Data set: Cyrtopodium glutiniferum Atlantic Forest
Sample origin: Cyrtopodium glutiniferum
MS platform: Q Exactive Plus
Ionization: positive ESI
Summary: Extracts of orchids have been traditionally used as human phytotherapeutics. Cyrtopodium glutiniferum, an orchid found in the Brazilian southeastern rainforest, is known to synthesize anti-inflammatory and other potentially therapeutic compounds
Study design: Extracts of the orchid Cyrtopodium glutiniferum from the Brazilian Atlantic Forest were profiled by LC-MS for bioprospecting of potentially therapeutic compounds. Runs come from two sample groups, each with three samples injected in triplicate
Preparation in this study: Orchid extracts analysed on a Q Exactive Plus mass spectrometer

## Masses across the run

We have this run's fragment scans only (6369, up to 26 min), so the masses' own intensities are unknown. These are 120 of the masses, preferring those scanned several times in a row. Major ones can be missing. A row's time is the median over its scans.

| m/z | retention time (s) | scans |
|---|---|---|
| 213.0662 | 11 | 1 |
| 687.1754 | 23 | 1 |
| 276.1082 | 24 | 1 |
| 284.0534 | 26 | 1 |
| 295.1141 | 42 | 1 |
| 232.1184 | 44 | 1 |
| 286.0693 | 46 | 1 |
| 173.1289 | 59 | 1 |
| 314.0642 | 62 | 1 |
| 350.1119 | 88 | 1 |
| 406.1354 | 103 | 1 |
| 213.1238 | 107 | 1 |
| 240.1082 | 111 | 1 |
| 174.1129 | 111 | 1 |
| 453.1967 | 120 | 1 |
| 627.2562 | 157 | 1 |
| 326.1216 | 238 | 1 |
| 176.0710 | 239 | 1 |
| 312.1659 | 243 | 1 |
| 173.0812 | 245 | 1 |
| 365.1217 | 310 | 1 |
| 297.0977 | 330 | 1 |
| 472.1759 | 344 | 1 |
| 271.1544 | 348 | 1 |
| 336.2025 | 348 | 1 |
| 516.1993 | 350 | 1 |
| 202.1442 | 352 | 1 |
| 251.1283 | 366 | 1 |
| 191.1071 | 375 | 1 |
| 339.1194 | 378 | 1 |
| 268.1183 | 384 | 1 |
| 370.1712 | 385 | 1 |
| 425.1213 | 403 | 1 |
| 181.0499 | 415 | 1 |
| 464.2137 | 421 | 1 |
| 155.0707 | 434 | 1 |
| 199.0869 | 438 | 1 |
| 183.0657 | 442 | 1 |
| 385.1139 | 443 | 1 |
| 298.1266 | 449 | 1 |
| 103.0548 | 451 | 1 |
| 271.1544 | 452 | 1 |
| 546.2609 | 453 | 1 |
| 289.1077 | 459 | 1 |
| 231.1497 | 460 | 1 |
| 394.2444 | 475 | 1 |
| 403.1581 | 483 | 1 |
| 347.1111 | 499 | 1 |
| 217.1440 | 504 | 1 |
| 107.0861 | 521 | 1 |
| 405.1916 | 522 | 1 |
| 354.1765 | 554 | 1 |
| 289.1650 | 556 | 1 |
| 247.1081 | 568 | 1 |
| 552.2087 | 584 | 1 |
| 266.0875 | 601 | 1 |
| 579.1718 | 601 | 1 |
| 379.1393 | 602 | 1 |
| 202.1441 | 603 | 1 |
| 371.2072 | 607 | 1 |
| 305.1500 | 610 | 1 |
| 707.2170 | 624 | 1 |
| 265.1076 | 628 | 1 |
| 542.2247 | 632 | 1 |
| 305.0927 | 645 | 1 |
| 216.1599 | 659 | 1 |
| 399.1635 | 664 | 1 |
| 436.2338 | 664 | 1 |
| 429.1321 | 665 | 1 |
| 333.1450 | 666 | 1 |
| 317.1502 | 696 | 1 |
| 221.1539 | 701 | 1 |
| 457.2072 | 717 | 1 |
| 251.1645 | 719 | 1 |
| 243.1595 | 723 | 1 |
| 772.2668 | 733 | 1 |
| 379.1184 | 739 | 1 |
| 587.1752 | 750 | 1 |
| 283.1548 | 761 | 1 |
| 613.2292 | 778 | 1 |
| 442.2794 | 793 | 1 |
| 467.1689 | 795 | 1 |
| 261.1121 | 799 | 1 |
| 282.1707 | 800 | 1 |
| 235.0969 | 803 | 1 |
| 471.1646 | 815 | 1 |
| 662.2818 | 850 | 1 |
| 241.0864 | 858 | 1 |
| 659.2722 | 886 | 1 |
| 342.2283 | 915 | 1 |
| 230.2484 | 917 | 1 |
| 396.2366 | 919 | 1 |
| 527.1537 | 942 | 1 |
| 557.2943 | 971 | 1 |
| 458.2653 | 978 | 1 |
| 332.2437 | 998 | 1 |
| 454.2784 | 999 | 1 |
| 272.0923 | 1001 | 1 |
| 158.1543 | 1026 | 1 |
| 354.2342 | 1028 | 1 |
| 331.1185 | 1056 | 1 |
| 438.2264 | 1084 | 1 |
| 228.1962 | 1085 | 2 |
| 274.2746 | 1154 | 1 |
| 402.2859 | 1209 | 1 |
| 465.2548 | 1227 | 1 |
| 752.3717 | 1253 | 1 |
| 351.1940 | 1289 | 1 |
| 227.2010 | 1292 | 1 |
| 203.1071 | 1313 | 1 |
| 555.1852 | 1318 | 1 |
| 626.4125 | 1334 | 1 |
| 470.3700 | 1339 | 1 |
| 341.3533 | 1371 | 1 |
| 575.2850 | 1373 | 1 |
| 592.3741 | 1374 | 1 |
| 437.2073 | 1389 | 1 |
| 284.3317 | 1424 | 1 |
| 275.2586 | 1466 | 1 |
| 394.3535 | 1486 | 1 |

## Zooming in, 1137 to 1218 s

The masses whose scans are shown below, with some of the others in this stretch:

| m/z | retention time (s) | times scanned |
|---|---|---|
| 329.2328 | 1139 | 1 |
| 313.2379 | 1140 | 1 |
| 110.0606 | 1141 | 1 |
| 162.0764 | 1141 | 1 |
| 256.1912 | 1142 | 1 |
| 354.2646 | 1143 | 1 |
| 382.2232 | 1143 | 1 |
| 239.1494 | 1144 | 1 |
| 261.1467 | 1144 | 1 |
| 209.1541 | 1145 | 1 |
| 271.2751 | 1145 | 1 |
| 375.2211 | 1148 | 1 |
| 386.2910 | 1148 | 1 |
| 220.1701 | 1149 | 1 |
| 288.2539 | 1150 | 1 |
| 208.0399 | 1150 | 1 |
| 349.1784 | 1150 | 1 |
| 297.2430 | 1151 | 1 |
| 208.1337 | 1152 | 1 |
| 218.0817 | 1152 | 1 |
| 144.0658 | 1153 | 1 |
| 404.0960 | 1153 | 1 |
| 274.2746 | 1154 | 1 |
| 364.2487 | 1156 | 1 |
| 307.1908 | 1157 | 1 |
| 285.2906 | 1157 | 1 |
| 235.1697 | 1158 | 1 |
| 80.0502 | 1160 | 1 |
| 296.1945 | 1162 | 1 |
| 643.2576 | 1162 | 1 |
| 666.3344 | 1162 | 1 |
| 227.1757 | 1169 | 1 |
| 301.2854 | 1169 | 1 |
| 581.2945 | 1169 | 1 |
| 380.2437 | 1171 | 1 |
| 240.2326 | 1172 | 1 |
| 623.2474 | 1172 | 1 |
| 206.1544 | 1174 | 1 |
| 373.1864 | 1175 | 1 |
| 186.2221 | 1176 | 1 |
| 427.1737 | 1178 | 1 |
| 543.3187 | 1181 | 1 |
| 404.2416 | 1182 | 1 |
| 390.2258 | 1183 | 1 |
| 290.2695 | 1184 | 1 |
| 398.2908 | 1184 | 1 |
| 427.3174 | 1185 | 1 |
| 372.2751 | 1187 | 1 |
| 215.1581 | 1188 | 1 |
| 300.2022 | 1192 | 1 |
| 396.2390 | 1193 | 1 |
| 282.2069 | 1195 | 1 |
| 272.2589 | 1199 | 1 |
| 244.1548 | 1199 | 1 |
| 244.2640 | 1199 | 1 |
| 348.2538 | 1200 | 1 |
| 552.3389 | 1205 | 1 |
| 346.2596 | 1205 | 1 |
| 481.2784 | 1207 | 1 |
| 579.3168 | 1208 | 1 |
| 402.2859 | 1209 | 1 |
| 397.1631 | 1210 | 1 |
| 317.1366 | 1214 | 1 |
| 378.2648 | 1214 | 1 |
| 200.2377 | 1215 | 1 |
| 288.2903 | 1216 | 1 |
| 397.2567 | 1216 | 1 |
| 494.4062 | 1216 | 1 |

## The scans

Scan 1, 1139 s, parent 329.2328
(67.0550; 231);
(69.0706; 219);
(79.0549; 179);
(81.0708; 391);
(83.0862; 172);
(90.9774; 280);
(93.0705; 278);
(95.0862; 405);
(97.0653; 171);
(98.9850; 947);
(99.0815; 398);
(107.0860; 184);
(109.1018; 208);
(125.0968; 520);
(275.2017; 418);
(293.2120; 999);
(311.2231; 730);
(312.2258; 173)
Tentatively the lipid FA 18:2;O3 (C18H32O5, [M+H]+). (p = 0.55).
Assigned peaks: 311.2231 = C18H31O4+ (H2O lost); 293.2120 = C18H29O3+ (2 H2O lost); 275.2017 = C18H27O2+ (3 H2O lost); 125.0968 = C8H13O+; 109.1018 = C8H13+; 107.0860 = C8H11+; 99.0815 = C6H11O+; 97.0653 = C6H9O+; 95.0862 = C7H11+; 93.0705 = C7H9+; 83.0862 = C6H11+; 81.0708 = C6H9+; 79.0549 = C6H7+; 69.0706 = C5H9+; 67.0550 = C5H7+

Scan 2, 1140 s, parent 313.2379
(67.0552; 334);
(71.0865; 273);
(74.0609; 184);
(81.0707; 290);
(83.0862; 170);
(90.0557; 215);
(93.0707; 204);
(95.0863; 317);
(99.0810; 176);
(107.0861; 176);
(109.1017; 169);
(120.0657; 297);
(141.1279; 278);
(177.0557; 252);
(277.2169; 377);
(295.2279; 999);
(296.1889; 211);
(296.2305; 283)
The ion is C18H33O4+. (p = 0.99).
Assigned peaks: 295.2279 = C18H31O3+ (H2O lost); 277.2169 = C18H29O2+ (2 H2O lost); 141.1279 = C9H17O+; 109.1017 = C8H13+; 107.0861 = C8H11+; 99.0810 = C6H11O+; 95.0863 = C7H11+; 93.0707 = C7H9+; 83.0862 = C6H11+; 81.0707 = C6H9+; 71.0865 = C5H11+; 67.0552 = C5H7+

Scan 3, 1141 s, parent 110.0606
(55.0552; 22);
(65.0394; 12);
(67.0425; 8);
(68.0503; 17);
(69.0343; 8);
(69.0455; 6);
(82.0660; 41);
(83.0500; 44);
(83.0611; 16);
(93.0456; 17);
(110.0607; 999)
The ion is C6H8NO+. (p = 0.95).
Assigned peaks: 110.0607 = C6H8NO+ (precursor); 83.0500 = C5H7O+ (HCN lost); 82.0660 = C5H8N+ (CO lost); 69.0343 = C4H5O+ (C2H3N lost); 68.0503 = C4H6N+ (C2H2O lost); 65.0394 = C5H5+ (CH3NO lost); 55.0552 = C4H7+ (C2HNO lost)

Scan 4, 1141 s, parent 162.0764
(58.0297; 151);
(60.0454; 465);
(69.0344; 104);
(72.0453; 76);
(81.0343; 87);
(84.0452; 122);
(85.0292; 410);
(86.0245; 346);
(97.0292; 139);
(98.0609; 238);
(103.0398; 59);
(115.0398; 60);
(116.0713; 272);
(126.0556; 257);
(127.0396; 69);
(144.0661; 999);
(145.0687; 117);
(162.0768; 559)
The ion is C6H12NO4+. (p = 1.00).
Assigned peaks: 162.0768 = C6H12NO4+ (precursor); 144.0661 = C6H10NO3+ (H2O lost); 127.0396 = C6H7O3+ (H2O + NH3 lost); 126.0556 = C6H8NO2+ (2 H2O lost); 116.0713 = C5H10NO2+ (CH2O2 lost); 115.0398 = C5H7O3+ (CH5NO lost); 103.0398 = C4H7O3+ (C2H5NO lost); 98.0609 = C5H8NO+ (CH2O2 + H2O lost); 97.0292 = C5H5O2+; 86.0245 = C3H4NO2+ (C3H8O2 lost); 85.0292 = C4H5O2+ (C2H7NO2 lost); 84.0452 = C4H6NO+ (C2H6O3 lost); 81.0343 = C5H5O+; 72.0453 = C3H6NO+ (C3H6O3 lost); 69.0344 = C4H5O+ (C2H7NO3 lost); 60.0454 = C2H6NO+; 58.0297 = C2H4NO+
Candidates, with the chance of each: 2-amino-3,4,5,6-tetrahydroxyhexanal, NC(C=O)C(O)C(O)C(O)CO as [M+H-H2O]+: 11%; Glucosamine, NC1C(O)OC(CO)C(O)C1O as [M+H-H2O]+: 5%; 3-amino-2,3-dideoxy-scyllo-inosose, NC1CC(=O)C(O)C(O)C1O as [M+H]+: 3%; none of these: 81%

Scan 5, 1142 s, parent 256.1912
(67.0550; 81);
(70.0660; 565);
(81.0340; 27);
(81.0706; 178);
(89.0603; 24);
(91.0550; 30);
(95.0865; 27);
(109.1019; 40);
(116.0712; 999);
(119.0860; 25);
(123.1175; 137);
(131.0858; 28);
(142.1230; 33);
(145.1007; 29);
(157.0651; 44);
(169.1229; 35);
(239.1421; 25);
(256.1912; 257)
Likely formula C14H25NO3 ([M+H]+, ion C14H26NO3+). (p = 0.88). Class: Carboxylic acids and derivatives.
Assigned peaks: 256.1912 = C14H26NO3+ (precursor); 123.1175 = C9H15+; 116.0712 = C5H10NO2+; 109.1019 = C8H13+; 81.0706 = C6H9+; 70.0660 = C4H8N+; 67.0550 = C5H7+

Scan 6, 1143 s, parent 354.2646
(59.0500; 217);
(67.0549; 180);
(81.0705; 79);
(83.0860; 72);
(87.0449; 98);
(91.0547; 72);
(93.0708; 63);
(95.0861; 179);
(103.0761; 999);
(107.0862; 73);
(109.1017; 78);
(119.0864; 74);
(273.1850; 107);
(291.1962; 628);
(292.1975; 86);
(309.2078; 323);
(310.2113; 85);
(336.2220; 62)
The ion is C20H36NO4+. (p = 1.00).
Assigned peaks: 309.2078 = C18H29O4+ (C2H7N lost); 291.1962 = C18H27O3+; 119.0864 = C9H11+; 109.1017 = C8H13+; 107.0862 = C8H11+; 103.0761 = C5H11O2+; 95.0861 = C7H11+; 93.0708 = C7H9+; 91.0547 = C7H7+; 87.0449 = C4H7O2+; 83.0860 = C6H11+; 81.0705 = C6H9+; 67.0549 = C5H7+; 59.0500 = C3H7O+

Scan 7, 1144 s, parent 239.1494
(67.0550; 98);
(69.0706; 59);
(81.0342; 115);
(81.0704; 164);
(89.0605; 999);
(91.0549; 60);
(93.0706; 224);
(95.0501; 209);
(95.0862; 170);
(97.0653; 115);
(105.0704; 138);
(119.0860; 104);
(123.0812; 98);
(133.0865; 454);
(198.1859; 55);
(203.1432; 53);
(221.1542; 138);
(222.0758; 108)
[M+H]+ of C10H22O6, probably pentaethylene glycol, OCCOCCOCCOCCOCCO. (p = 0.74).
Assigned peaks: 133.0865 = C6H13O3+; 123.0812 = C8H11O+; 119.0860 = C9H11+; 105.0704 = C8H9+; 97.0653 = C6H9O+; 95.0862 = C7H11+; 95.0501 = C6H7O+; 93.0706 = C7H9+; 91.0549 = C7H7+; 89.0605 = C4H9O2+; 81.0704 = C6H9+; 81.0342 = C5H5O+; 69.0706 = C5H9+; 67.0550 = C5H7+
Candidates for C10H22O6 [M+H]+, with the chance of each: pentaethylene glycol, OCCOCCOCCOCCOCCO: 74%; none of these: 26%

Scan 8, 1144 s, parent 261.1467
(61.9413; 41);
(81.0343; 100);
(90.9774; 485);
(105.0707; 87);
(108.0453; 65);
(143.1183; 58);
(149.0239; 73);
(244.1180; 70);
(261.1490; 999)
The ion is C14H22NaO3+. Another ion of the same compound would help confirm this.

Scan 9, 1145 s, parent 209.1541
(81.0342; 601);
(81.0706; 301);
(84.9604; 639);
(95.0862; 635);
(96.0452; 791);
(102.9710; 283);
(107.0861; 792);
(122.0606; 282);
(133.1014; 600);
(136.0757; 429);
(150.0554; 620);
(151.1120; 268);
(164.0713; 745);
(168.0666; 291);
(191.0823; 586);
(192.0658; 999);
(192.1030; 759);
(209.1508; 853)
Small ions: 107.0861 C8H11+, 95.0862 C7H11+, 81.0706 C6H9+, 81.0342 C5H5O+.

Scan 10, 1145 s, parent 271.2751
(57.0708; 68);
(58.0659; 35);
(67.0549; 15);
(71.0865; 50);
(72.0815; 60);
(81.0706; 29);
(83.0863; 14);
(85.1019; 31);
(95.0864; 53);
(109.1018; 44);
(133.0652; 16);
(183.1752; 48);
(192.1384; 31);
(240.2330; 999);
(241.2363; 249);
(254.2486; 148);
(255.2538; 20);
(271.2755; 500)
[M+H]+ of C16H34N2O; a weak lead is N-[3-(methylamino)propyl]dodecanamide, CCCCCCCCCCCC(=O)NCCCNC or something close to it. (p = 0.64).
Assigned peaks: 271.2755 = C16H35N2O+ (precursor); 254.2486 = C16H32NO+ (NH3 lost); 240.2330 = C15H30NO+ (CH5N lost); 183.1752 = C12H23O+ (C4H12N2 lost); 109.1018 = C8H13+; 95.0864 = C7H11+; 72.0815 = C4H10N+; 71.0865 = C5H11+; 57.0708 = C4H9+

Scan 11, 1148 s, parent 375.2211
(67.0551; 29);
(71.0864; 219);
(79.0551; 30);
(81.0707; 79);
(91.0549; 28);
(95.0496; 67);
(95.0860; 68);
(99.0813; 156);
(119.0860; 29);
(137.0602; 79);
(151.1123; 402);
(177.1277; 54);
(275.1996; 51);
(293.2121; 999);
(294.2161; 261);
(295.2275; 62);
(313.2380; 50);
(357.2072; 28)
Small ions: 151.1123 C10H15O+, 99.0813 C6H11O+, 95.0860 C7H11+, 95.0496 C6H7O+, 81.0707 C6H9+. Ranked ion formulas (unconfirmed): C19H35O5S+, score 0.21.

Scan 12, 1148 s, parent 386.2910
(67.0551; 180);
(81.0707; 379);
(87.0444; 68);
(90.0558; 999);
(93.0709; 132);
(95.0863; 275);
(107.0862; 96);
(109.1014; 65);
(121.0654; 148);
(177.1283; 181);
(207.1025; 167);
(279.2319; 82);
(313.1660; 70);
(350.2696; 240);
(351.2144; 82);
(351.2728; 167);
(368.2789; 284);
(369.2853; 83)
Tentatively the lipid FA 18:1;O2 amide of alanine (C21H39NO5, [M+H]+). (p = 0.59).
Assigned peaks: 207.1025 = C12H15O3+; 177.1283 = C12H17O+; 121.0654 = C8H9O+; 109.1014 = C8H13+; 107.0862 = C8H11+; 95.0863 = C7H11+; 93.0709 = C7H9+; 90.0558 = C3H8NO2+; 87.0444 = C4H7O2+; 81.0707 = C6H9+; 67.0551 = C5H7+

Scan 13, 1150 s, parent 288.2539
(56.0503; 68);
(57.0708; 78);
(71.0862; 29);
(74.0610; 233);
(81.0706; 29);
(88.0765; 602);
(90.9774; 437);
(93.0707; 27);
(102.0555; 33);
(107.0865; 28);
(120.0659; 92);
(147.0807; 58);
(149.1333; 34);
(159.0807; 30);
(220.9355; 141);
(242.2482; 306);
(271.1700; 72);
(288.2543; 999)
Likely formula C16H33NO3 ([M+H]+, ion C16H34NO3+). (p = 0.91). Class: Carboxylic acids and derivatives.
Assigned peaks: 288.2543 = C16H34NO3+ (precursor); 242.2482 = C15H32NO+ (CH2O2 lost); 149.1333 = C11H17+; 120.0659 = C4H10NO3+; 107.0865 = C8H11+; 102.0555 = C4H8NO2+; 93.0707 = C7H9+; 88.0765 = C4H10NO+; 81.0706 = C6H9+; 74.0610 = C3H8NO+; 71.0862 = C5H11+; 57.0708 = C4H9+; 56.0503 = C3H6N+
Candidates for C16H33NO3 [M+H]+, with the chance of each: 2-[dodecyl(2-hydroxyethyl)amino]acetic acid, CCCCCCCCCCCCN(CCO)CC(=O)O: 25%; none of these: 75%

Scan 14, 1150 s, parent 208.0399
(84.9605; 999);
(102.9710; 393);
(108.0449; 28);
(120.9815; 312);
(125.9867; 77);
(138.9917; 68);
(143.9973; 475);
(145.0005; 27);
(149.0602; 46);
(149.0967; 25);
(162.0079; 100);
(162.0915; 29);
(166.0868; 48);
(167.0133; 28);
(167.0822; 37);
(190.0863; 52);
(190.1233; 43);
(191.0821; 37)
Likely calcium adduct ion: CaC7H10N3O2+. (p = 0.80)

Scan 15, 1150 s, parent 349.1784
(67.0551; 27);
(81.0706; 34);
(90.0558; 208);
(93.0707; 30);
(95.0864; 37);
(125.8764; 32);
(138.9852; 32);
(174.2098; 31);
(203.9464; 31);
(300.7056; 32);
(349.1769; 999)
Small ions: 95.0864 C7H11+, 93.0707 C7H9+, 90.0558 C3H8NO2+, 81.0706 C6H9+, 67.0551 C5H7+.

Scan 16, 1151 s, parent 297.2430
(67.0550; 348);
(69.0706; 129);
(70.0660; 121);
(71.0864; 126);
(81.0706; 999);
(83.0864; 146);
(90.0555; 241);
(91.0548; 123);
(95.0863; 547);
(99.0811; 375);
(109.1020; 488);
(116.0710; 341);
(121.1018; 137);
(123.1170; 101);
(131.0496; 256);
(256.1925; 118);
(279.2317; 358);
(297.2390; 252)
Small ions: 121.1018 C9H13+, 109.1020 C8H13+, 99.0811 C6H11O+, 95.0863 C7H11+, 91.0548 C7H7+, 90.0555 C3H8NO2+, 83.0864 C6H11+, 81.0706 C6H9+, 71.0864 C5H11+, 70.0660 C4H8N+, 69.0706 C5H9+, 67.0550 C5H7+.

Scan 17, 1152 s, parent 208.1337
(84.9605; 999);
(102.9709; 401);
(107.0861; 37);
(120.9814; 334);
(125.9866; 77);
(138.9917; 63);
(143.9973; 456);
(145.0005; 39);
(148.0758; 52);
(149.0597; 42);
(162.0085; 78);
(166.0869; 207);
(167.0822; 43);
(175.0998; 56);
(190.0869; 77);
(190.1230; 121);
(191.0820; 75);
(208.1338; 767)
Tentative composition C12H18NO2+. This spectrum alone may not be enough to confirm it. Some main peaks are unassigned, so the spectrum may be mixed.

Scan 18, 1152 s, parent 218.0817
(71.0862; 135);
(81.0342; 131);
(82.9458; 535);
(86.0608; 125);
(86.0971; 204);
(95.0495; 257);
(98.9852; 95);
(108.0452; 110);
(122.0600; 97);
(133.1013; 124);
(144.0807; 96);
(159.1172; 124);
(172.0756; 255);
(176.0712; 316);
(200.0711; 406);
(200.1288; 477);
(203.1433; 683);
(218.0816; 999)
The ion is C12H12NO3+. Another ion of the same compound would help confirm this.

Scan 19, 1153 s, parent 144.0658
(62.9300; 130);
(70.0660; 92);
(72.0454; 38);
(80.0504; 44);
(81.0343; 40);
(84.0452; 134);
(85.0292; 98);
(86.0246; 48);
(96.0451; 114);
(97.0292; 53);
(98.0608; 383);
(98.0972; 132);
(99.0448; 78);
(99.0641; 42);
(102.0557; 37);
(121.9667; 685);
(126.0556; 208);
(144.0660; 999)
The ion is C6H10NO3+. (p = 1.00).
Assigned peaks: 144.0660 = C6H10NO3+ (precursor); 126.0556 = C6H8NO2+ (H2O lost); 102.0557 = C4H8NO2+ (C2H2O lost); 99.0448 = C5H7O2+ (CH3NO lost); 98.0608 = C5H8NO+ (CH2O2 lost); 97.0292 = C5H5O2+ (CH5NO lost); 96.0451 = C5H6NO+ (CH4O2 lost); 86.0246 = C3H4NO2+ (C3H6O lost); 85.0292 = C4H5O2+ (C2H5NO lost); 84.0452 = C4H6NO+ (C2H4O2 lost); 81.0343 = C5H5O+ (CH5NO2 lost); 80.0504 = C5H6N+ (CH2O2 + H2O lost); 72.0454 = C3H6NO+ (C3H4O2 lost); 70.0660 = C4H8N+ (C2H2O3 lost)

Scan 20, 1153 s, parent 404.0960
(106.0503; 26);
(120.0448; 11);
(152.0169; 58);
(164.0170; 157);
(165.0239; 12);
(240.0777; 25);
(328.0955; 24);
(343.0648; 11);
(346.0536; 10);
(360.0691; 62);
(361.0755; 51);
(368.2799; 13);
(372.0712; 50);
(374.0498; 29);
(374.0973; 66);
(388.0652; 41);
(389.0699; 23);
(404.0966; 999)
Tentative composition C23H18NO4S+. (p = 0.56).
Assigned peaks: 404.0966 = C23H18NO4S+ (precursor); 388.0652 = C22H14NO4S+ (CH4 lost); 374.0498 = C21H12NO4S+ (C2H6 lost); 372.0712 = C22H14NO3S+ (CH4O lost); 164.0170 = C8H6NOS+; 152.0169 = C7H6NOS+; 120.0448 = C7H6NO+; 106.0503 = C3H8NO3+

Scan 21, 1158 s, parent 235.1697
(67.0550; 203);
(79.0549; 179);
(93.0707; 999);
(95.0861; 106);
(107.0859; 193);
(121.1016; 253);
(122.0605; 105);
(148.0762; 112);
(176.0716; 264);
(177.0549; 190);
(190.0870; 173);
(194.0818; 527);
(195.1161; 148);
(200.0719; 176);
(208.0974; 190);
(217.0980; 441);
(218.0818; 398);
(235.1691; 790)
The ion is C15H23O2+.

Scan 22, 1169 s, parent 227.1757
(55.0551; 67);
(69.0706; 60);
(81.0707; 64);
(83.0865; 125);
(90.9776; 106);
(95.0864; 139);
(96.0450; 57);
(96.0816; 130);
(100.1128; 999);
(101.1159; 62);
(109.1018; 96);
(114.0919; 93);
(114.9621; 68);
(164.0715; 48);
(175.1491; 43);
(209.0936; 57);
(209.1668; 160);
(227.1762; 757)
Likely formula C12H22N2O2 ([M+H]+, ion C12H23N2O2+). (p = 0.83).
Assigned peaks: 227.1762 = C12H23N2O2+ (precursor); 209.1668 = C12H21N2O+ (H2O lost); 114.0919 = C6H12NO+; 109.1018 = C8H13+; 100.1128 = C6H14N+; 96.0816 = C6H10N+; 96.0450 = C5H6NO+; 95.0864 = C7H11+; 83.0865 = C6H11+; 81.0707 = C6H9+; 69.0706 = C5H9+; 55.0551 = C4H7+
Candidates for C12H22N2O2 [M+H]+, with the chance of each: 1,8-diazacyclotetradecane-2,7-dione, O=C1CCCCC(=O)NCCCCCCN1: 19%; none of these: 81%

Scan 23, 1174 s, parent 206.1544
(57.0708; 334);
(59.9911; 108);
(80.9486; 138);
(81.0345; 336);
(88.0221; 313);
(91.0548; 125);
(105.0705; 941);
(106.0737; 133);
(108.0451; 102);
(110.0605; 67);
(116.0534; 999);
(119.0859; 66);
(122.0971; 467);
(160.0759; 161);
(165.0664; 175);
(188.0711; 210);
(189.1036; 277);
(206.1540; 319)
Likely formula C13H19NO ([M+H]+, ion C13H20NO+).

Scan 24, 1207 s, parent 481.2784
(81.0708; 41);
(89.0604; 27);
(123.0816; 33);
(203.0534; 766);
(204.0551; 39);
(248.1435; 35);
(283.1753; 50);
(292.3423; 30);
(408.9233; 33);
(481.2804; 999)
Tentative composition C24H42NaO8+. (p = 0.83).
Assigned peaks: 481.2804 = C24H42NaO8+ (precursor); 203.0534 = C6H12NaO6+; 123.0816 = C8H11O+; 81.0708 = C6H9+

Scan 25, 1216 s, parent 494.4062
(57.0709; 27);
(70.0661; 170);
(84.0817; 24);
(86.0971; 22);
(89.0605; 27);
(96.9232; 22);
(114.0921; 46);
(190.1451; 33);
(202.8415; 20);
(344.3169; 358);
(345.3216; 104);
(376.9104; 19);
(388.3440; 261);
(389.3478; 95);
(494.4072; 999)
Likely formula C26H55NO7 ([M+H]+, ion C26H56NO7+). (p = 0.88).
Assigned peaks: 494.4072 = C26H56NO7+ (precursor); 388.3440 = C22H46NO4+; 344.3169 = C20H42NO3+; 190.1451 = C9H20NO3+; 114.0921 = C6H12NO+; 86.0971 = C5H12N+; 84.0817 = C5H10N+; 70.0661 = C4H8N+; 57.0709 = C4H9+
Candidates for C26H55NO7 [M+H]+, with the chance of each: CCCCCCCCCCCCN(CCOCCOCCO)CCOCCOCCOCCO (in silico): 22%; none of these: 78%

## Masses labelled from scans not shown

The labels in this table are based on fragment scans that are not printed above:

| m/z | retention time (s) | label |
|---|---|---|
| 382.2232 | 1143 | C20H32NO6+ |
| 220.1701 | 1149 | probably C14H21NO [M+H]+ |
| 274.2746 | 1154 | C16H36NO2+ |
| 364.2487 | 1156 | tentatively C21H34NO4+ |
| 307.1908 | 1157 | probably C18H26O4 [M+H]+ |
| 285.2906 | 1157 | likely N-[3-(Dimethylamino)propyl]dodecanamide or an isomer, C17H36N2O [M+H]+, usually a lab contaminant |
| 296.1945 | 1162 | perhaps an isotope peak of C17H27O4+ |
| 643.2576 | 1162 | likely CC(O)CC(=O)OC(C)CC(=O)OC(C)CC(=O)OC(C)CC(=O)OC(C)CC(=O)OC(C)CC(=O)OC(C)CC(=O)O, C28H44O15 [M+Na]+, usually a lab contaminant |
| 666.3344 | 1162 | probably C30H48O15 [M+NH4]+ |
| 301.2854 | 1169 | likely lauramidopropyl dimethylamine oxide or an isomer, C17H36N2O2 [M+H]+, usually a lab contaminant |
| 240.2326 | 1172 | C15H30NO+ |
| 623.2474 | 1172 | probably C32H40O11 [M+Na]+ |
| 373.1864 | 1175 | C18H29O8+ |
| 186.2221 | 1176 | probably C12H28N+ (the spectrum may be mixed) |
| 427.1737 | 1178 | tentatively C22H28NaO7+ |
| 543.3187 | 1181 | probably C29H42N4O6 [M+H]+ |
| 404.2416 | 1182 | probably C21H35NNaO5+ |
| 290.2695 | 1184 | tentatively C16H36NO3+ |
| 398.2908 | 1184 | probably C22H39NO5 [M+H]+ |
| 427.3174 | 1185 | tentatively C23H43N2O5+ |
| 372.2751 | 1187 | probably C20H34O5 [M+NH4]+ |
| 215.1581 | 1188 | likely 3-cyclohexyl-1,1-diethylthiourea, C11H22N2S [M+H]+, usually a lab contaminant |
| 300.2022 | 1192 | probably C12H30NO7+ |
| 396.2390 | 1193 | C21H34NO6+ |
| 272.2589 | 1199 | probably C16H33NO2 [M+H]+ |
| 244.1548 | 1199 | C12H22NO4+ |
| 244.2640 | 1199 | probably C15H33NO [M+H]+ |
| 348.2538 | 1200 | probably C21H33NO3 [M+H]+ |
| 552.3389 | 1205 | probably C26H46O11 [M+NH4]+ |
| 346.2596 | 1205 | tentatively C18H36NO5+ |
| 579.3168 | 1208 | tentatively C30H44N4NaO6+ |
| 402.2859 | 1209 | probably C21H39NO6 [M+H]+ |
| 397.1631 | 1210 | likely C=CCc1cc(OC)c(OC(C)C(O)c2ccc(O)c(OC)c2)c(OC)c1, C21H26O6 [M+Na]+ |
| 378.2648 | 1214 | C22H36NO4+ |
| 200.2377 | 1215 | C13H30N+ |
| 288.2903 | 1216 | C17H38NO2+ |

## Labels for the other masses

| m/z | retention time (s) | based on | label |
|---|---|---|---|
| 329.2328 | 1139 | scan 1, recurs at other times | tentatively FA 18:2;O3, C18H32O5 [M+H]+ (perhaps background, or a peak's tail) |
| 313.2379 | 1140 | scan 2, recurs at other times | C18H33O4+ (perhaps background, or a peak's tail) |
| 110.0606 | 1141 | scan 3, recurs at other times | C6H8NO+ (perhaps background, or a peak's tail) |
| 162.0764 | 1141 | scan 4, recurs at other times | C6H12NO4+ (perhaps background, or a peak's tail) |
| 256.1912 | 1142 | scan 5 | probably C14H25NO3 [M+H]+ |
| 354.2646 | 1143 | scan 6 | C20H36NO4+ |
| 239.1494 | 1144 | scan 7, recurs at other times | likely pentaethylene glycol, C10H22O6 [M+H]+, usually a lab contaminant (perhaps background, or a peak's tail) |
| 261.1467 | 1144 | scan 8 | probably C14H22NaO3+ |
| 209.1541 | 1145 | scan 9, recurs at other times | not assigned (perhaps background, or a peak's tail) |
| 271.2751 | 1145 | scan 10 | tentatively N-[3-(methylamino)propyl]dodecanamide or an isomer, C16H34N2O [M+H]+, usually a lab contaminant |
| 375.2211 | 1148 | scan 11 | not assigned |
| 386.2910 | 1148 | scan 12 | tentatively FA 18:1;O2 amide of alanine, C21H39NO5 [M+H]+ |
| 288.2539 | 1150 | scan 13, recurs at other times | probably C16H33NO3 [M+H]+ (perhaps background, or a peak's tail) |
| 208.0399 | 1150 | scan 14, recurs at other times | probably a calcium adduct ion (perhaps background, or a peak's tail) |
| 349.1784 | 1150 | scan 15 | not assigned |
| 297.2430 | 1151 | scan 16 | not assigned |
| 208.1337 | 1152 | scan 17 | tentatively C12H18NO2+ (the spectrum may be mixed) |
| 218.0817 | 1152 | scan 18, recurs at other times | probably C12H12NO3+ (perhaps background, or a peak's tail) |
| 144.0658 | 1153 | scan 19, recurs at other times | C6H10NO3+ (perhaps background, or a peak's tail) |
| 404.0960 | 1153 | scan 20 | tentatively C23H18NO4S+ |
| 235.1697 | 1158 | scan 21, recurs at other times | probably C15H23O2+ (perhaps background, or a peak's tail) |
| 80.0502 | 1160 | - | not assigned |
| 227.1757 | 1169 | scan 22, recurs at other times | probably C12H22N2O2 [M+H]+ (perhaps background, or a peak's tail) |
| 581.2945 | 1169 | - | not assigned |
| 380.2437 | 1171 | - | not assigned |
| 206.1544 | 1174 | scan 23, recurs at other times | probably C13H19NO [M+H]+ (perhaps background, or a peak's tail) |
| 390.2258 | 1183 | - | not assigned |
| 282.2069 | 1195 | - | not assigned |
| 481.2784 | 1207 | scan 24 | tentatively C24H42NaO8+ |
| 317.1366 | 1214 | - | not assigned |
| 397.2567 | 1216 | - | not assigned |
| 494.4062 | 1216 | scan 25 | probably C26H55NO7 [M+H]+ |